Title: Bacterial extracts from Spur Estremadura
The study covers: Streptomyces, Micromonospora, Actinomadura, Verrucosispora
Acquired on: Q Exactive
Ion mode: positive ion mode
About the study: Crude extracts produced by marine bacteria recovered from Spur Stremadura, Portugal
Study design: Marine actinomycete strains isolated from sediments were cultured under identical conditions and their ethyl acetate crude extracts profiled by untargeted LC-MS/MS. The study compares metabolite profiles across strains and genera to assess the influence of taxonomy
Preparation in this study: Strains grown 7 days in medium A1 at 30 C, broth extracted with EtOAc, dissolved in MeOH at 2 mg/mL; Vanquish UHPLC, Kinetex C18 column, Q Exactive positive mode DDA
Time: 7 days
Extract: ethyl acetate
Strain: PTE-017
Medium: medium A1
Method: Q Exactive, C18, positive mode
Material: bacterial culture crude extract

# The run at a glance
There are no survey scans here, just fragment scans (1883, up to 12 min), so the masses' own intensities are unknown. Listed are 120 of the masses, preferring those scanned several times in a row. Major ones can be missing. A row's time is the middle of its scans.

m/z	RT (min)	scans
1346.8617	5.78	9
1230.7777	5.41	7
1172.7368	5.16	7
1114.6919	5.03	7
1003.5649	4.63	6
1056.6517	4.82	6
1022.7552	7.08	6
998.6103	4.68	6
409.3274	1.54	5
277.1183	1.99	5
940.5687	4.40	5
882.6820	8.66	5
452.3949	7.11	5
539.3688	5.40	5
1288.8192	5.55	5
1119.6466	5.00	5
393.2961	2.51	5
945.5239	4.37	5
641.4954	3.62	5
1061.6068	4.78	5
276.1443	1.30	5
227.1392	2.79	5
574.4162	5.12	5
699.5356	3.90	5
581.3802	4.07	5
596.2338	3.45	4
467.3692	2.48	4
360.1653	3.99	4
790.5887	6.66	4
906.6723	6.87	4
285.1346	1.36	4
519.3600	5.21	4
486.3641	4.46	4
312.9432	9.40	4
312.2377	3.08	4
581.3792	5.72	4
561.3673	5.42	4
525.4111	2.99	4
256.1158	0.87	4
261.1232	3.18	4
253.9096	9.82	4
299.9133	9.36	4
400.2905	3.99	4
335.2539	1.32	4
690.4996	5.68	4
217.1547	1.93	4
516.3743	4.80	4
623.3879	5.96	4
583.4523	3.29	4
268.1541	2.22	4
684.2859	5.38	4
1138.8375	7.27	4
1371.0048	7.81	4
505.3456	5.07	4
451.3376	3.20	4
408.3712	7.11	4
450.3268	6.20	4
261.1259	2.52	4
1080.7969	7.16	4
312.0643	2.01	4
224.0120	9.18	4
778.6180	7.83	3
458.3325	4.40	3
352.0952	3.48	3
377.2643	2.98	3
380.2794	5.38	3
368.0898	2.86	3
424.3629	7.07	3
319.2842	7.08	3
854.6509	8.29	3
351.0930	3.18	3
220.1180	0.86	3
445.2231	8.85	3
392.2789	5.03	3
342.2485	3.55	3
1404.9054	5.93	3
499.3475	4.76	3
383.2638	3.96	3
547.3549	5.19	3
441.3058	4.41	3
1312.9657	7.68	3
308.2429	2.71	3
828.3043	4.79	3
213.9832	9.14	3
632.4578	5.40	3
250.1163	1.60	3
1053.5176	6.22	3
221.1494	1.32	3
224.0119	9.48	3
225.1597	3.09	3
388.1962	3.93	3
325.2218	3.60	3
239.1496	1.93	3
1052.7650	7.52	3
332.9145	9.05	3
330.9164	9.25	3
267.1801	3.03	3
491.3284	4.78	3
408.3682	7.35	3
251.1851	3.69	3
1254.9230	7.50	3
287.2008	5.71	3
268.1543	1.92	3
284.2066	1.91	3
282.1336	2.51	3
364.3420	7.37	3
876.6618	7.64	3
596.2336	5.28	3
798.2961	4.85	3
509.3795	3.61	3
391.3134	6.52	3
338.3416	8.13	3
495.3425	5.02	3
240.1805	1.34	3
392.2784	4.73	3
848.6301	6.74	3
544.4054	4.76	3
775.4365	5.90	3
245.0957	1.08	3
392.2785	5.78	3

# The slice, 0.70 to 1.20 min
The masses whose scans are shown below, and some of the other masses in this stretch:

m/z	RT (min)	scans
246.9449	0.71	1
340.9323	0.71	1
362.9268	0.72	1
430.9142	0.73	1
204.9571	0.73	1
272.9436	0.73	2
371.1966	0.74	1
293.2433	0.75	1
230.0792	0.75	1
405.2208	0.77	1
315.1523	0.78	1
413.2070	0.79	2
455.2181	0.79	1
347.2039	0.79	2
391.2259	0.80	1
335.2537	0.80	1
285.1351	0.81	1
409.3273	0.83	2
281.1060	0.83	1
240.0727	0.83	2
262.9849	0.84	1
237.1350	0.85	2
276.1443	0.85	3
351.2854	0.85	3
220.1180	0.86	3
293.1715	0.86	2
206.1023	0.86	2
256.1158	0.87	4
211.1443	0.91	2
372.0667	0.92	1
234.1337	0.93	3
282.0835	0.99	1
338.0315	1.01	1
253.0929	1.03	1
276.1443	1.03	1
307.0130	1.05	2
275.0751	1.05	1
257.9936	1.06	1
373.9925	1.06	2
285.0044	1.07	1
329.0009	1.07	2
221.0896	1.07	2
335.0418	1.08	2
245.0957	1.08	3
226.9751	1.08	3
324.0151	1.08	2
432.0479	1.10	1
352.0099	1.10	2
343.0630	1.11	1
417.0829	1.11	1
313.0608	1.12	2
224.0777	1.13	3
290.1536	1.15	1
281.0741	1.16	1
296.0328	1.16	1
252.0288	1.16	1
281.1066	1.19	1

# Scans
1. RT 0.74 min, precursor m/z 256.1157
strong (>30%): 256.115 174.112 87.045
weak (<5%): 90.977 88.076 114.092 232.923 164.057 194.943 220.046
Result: Likely 2-[2-acetyloxyethyl(2-hydroxyethyl)amino]ethyl acetate, CC(=O)OCCN(CCO)CCOC(C)=O (C10H19NO5, [M+Na]+).
Ranked candidates for C10H19NO5 [M+Na]+:
  2-[2-acetyloxyethyl(2-hydroxyethyl)amino]ethyl acetate, CC(=O)OCCN(CCO)CCOC(C)=O 0.79
  none of these 0.21

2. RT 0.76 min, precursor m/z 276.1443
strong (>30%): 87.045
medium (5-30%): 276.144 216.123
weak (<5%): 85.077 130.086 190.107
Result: Likely 2-[bis(2-acetyloxyethyl)amino]ethyl acetate, CC(=O)OCCN(CCOC(C)=O)CCOC(C)=O (C12H21NO6, [M+H]+). Class: Carboxylic acids and derivatives.
Ranked candidates for C12H21NO6 [M+H]+:
  2-[bis(2-acetyloxyethyl)amino]ethyl acetate, CC(=O)OCCN(CCOC(C)=O)CCOC(C)=O 0.76
  none of these 0.24

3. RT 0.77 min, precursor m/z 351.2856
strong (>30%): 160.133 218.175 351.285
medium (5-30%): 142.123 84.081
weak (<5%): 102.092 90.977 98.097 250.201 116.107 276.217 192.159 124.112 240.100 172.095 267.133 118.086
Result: [M+H]+ of C17H38N2O5; best candidate, uncertain: CC(O)COC(C)CN(CCN(CC(C)O)CC(C)O)CC(C)O.
Ranked candidates for C17H38N2O5 [M+H]+:
  CC(O)COC(C)CN(CCN(CC(C)O)CC(C)O)CC(C)O 0.62
  none of these 0.38

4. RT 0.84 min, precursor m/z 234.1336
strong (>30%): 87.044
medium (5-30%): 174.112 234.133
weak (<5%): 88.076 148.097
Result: [M+H]+ of C10H19NO5; best candidate, uncertain: 2-[2-acetyloxyethyl(2-hydroxyethyl)amino]ethyl acetate, CC(=O)OCCN(CCO)CCOC(C)=O. Class: Carboxylic acids and derivatives.
Ranked candidates for C10H19NO5 [M+H]+:
  2-[2-acetyloxyethyl(2-hydroxyethyl)amino]ethyl acetate, CC(=O)OCCN(CCO)CCOC(C)=O 0.64
  none of these 0.36

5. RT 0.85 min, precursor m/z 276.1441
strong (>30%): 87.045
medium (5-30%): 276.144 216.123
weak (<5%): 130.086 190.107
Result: Likely 2-[bis(2-acetyloxyethyl)amino]ethyl acetate, CC(=O)OCCN(CCOC(C)=O)CCOC(C)=O (C12H21NO6, [M+H]+). Class: Carboxylic acids and derivatives.
Ranked candidates for C12H21NO6 [M+H]+:
  2-[bis(2-acetyloxyethyl)amino]ethyl acetate, CC(=O)OCCN(CCOC(C)=O)CCOC(C)=O 0.76
  none of these 0.24

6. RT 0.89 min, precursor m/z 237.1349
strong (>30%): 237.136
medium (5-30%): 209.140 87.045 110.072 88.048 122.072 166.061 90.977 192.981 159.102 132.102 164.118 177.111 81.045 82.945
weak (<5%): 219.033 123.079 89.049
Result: Composition C11H17N4O2+; not identified further. A better scan would help confirm this.

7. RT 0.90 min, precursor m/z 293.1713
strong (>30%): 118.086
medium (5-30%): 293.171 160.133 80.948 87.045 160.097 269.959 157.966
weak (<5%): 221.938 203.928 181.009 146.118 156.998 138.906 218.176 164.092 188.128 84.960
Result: Comes out with scan 2, and together they fit one molecule, C12H21NO6, as [M+H]+ there and [M+NH4]+ here. That would make the ion C12H25N2O6+.

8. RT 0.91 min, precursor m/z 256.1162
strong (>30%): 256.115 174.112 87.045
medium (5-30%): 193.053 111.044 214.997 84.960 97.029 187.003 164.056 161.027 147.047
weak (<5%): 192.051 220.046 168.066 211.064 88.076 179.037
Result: [M+Na]+ of C10H19NO5; best candidate, uncertain: 2-[2-acetyloxyethyl(2-hydroxyethyl)amino]ethyl acetate, CC(=O)OCCN(CCO)CCOC(C)=O. Class: Carboxylic acids and derivatives. This ion alone may not settle the call.

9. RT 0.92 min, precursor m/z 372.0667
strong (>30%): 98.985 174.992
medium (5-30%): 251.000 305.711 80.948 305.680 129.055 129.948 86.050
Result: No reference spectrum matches. Tentative formulas, best first: C9H20NNaO11P+, score 0.25. Fragments with one fitting formula: 129.055 C6H9O3+.

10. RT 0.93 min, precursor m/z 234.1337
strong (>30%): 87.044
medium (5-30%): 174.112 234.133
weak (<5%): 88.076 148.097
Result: [M+H]+ of C10H19NO5; best candidate, uncertain: 2-[2-acetyloxyethyl(2-hydroxyethyl)amino]ethyl acetate, CC(=O)OCCN(CCO)CCOC(C)=O. Class: Carboxylic acids and derivatives.
Ranked candidates for C10H19NO5 [M+H]+:
  2-[2-acetyloxyethyl(2-hydroxyethyl)amino]ethyl acetate, CC(=O)OCCN(CCO)CCOC(C)=O 0.64
  none of these 0.36

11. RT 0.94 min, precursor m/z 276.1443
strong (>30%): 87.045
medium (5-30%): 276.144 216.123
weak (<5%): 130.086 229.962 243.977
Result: Likely 2-[bis(2-acetyloxyethyl)amino]ethyl acetate, CC(=O)OCCN(CCOC(C)=O)CCOC(C)=O (C12H21NO6, [M+H]+).
Ranked candidates for C12H21NO6 [M+H]+:
  2-[bis(2-acetyloxyethyl)amino]ethyl acetate, CC(=O)OCCN(CCOC(C)=O)CCOC(C)=O 0.76
  none of these 0.24

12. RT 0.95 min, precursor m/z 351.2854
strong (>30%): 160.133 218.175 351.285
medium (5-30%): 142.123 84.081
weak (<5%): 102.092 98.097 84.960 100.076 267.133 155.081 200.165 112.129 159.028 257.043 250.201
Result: [M+H]+ of C17H38N2O5; best candidate, uncertain: CC(O)COC(C)CN(CCN(CC(C)O)CC(C)O)CC(C)O.
Ranked candidates for C17H38N2O5 [M+H]+:
  CC(O)COC(C)CN(CCN(CC(C)O)CC(C)O)CC(C)O 0.62
  none of these 0.38

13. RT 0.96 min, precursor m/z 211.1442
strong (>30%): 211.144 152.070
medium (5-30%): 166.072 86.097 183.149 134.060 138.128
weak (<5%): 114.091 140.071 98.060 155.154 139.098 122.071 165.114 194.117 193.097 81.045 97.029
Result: [M+H]+ of C11H18N2O2; a weak lead is Cyclo(proline-leucine), CC(C)CC1NC(=O)C2CCCN2C1=O or something close to it. Class: Carboxylic acids and derivatives.
Ranked candidates for C11H18N2O2 [M+H]+:
  Cyclo(proline-leucine), CC(C)CC1NC(=O)C2CCCN2C1=O 0.35
  none of these 0.65

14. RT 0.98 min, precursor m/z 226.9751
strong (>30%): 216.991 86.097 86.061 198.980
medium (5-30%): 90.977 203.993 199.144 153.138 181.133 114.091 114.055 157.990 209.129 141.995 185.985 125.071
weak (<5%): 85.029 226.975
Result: Reads as metal adduct ion.

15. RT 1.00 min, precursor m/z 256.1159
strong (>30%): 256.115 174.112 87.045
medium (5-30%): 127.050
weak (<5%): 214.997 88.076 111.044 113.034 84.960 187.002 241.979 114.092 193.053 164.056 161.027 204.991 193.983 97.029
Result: [M+Na]+ of C10H19NO5; best candidate, uncertain: 2-[2-acetyloxyethyl(2-hydroxyethyl)amino]ethyl acetate, CC(=O)OCCN(CCO)CCOC(C)=O. This ion alone may not settle the call.

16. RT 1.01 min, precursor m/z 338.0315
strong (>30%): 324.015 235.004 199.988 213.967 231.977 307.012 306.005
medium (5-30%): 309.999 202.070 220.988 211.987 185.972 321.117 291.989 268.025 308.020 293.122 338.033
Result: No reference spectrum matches. No confident formula. Mass differences fit C2H4 to 309.999, CH2O to 308.020, CH4O to 306.005, C2H6O to 291.989.

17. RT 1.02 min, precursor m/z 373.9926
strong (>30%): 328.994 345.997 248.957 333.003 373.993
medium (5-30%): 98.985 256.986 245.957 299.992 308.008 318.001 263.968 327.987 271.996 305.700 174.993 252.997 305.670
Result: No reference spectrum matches. Tentative formulas, best first: C11H8N3O10S+, score 0.41. Mass differences fit CO to 345.997.

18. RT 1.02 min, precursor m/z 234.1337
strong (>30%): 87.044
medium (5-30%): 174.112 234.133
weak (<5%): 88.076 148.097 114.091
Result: [M+H]+ of C10H19NO5; best candidate, uncertain: 2-[2-acetyloxyethyl(2-hydroxyethyl)amino]ethyl acetate, CC(=O)OCCN(CCO)CCOC(C)=O. Class: Carboxylic acids and derivatives.
Ranked candidates for C10H19NO5 [M+H]+:
  2-[2-acetyloxyethyl(2-hydroxyethyl)amino]ethyl acetate, CC(=O)OCCN(CCO)CCOC(C)=O 0.64
  none of these 0.36

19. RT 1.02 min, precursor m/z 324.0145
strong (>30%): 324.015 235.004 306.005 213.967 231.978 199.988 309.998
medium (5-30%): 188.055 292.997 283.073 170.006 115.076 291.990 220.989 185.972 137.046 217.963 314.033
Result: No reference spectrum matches. Tentative formulas, best first: C8H12N3O7P2+, score 0.25. Mass differences fit H2O to 306.005. Fragments with one fitting formula: 115.076 C6H11O2+.

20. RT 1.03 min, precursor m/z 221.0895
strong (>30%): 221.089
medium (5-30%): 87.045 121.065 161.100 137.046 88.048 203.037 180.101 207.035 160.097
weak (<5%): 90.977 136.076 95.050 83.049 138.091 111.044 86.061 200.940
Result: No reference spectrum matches. No confident formula. Fragments with one fitting formula: 160.097 C7H14NO3+, 136.076 C8H10NO+, 121.065 C8H9O+, 95.050 C6H7O+, 87.045 C4H7O2+.

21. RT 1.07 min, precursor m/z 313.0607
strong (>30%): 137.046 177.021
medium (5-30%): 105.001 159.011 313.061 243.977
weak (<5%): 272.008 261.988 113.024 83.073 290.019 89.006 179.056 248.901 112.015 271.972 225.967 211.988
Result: Likely formula C11H12N4O5S ([M+H]+, ion C11H13N4O5S+).

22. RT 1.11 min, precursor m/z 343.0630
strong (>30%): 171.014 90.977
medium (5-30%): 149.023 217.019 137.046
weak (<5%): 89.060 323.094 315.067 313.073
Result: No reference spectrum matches. Tentative formulas, best first: C12H16N4O4PS+, score 0.20.

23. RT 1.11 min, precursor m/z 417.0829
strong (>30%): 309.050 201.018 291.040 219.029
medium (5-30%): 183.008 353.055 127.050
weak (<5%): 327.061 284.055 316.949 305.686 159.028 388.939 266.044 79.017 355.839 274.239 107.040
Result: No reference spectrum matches. Tentative formulas, best first: C21H13N4O6+, score 0.28. Fragments with one fitting formula: 127.050 C5H7N2O2+.

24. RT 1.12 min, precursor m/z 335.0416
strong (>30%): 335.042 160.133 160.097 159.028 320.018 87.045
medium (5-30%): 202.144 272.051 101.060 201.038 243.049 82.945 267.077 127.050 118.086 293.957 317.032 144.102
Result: Appears at about the same time as scan 21, and together they fit one molecule, C11H12N4O5S, as [M+H]+ there and [M+Na]+ here. So this ion is probably C11H12N4NaO5S+.

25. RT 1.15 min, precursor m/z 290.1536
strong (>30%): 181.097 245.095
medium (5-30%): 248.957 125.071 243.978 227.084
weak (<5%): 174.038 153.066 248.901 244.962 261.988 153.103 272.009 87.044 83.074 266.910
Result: Ion formula probably C12H24N3O3S+.

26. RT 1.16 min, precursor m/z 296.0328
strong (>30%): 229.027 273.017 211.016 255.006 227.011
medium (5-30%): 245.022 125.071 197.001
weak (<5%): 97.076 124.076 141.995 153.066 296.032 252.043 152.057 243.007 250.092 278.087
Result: Ion formula probably C11H10N3O5S+. This ion alone may not settle the call.

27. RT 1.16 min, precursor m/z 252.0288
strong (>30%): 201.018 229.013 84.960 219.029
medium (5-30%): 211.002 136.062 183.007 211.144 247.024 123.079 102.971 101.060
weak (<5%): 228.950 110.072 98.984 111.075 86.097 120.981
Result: Probably not a sample metabolite as such: calcium adduct ion, CaC8H13O5Na+.

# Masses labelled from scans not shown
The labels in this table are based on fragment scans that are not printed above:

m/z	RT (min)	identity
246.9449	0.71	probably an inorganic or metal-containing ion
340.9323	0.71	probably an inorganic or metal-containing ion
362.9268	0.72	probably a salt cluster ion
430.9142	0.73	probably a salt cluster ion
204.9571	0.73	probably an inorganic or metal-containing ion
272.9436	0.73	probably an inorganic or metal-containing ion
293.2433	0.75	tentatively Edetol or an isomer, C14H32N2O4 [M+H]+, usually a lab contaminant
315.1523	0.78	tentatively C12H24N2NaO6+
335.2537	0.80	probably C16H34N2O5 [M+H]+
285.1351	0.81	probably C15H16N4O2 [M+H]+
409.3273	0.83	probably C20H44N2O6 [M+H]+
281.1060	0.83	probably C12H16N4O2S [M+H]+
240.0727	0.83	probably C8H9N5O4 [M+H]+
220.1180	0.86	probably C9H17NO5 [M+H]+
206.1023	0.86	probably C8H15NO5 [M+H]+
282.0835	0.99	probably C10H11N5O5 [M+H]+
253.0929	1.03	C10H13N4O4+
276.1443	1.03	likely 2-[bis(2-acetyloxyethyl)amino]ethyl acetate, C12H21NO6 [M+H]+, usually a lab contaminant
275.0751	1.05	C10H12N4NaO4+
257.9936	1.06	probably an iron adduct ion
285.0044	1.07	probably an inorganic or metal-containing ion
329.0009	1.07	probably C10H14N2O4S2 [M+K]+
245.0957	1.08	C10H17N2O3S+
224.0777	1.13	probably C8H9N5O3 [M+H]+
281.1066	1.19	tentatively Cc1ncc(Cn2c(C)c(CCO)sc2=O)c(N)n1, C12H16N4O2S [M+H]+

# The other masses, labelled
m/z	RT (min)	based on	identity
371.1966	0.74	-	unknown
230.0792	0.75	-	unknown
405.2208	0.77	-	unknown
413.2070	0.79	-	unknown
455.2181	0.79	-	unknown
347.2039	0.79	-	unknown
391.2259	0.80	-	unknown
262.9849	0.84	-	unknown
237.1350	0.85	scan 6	probably C11H17N4O2+
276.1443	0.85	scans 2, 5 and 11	likely 2-[bis(2-acetyloxyethyl)amino]ethyl acetate, C12H21NO6 [M+H]+, usually a lab contaminant
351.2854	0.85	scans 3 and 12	tentatively CC(O)COC(C)CN(CCN(CC(C)O)CC(C)O)CC(C)O, C17H38N2O5 [M+H]+, usually a lab contaminant
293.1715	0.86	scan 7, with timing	probably [M+NH4]+ of the molecule that gives 276.1443 (likely 2-[bis(2-acetyloxyethyl)amino]ethyl acetate), usually a lab contaminant
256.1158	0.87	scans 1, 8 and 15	likely 2-[2-acetyloxyethyl(2-hydroxyethyl)amino]ethyl acetate, C10H19NO5 [M+Na]+
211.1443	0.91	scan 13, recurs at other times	tentatively Cyclo(proline-leucine) or an isomer, C11H18N2O2 [M+H]+ (perhaps background, or a peak's tail)
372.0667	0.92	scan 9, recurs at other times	unknown (perhaps background, or a peak's tail)
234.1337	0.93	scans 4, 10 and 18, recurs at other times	tentatively 2-[2-acetyloxyethyl(2-hydroxyethyl)amino]ethyl acetate, C10H19NO5 [M+H]+ (perhaps background, or a peak's tail)
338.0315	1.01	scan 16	unknown
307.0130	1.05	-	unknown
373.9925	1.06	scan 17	unknown
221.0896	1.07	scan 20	unknown
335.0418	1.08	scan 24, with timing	probably [M+Na]+ of the molecule that gives 313.0608 (C11H12N4O5S)
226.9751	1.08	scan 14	probably a metal adduct ion
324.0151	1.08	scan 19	unknown
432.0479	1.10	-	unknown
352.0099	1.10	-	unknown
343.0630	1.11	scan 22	unknown
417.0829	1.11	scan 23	unknown
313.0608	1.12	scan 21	probably C11H12N4O5S [M+H]+
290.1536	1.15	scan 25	tentatively C12H24N3O3S+
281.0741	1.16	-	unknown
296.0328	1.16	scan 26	tentatively C11H10N3O5S+
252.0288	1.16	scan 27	probably a calcium adduct ion

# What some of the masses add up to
- At 0.85 min, 2 masses probably come from one molecule, likely 2-[bis(2-acetyloxyethyl)amino]ethyl acetate (C12H21NO6), usually a lab contaminant: 276.1443 [M+H]+ and 293.1715 [M+NH4]+.
- At 1.12 min, 2 masses probably come from one molecule, C11H12N4O5S: 313.0608 [M+H]+ and 335.0418 [M+Na]+.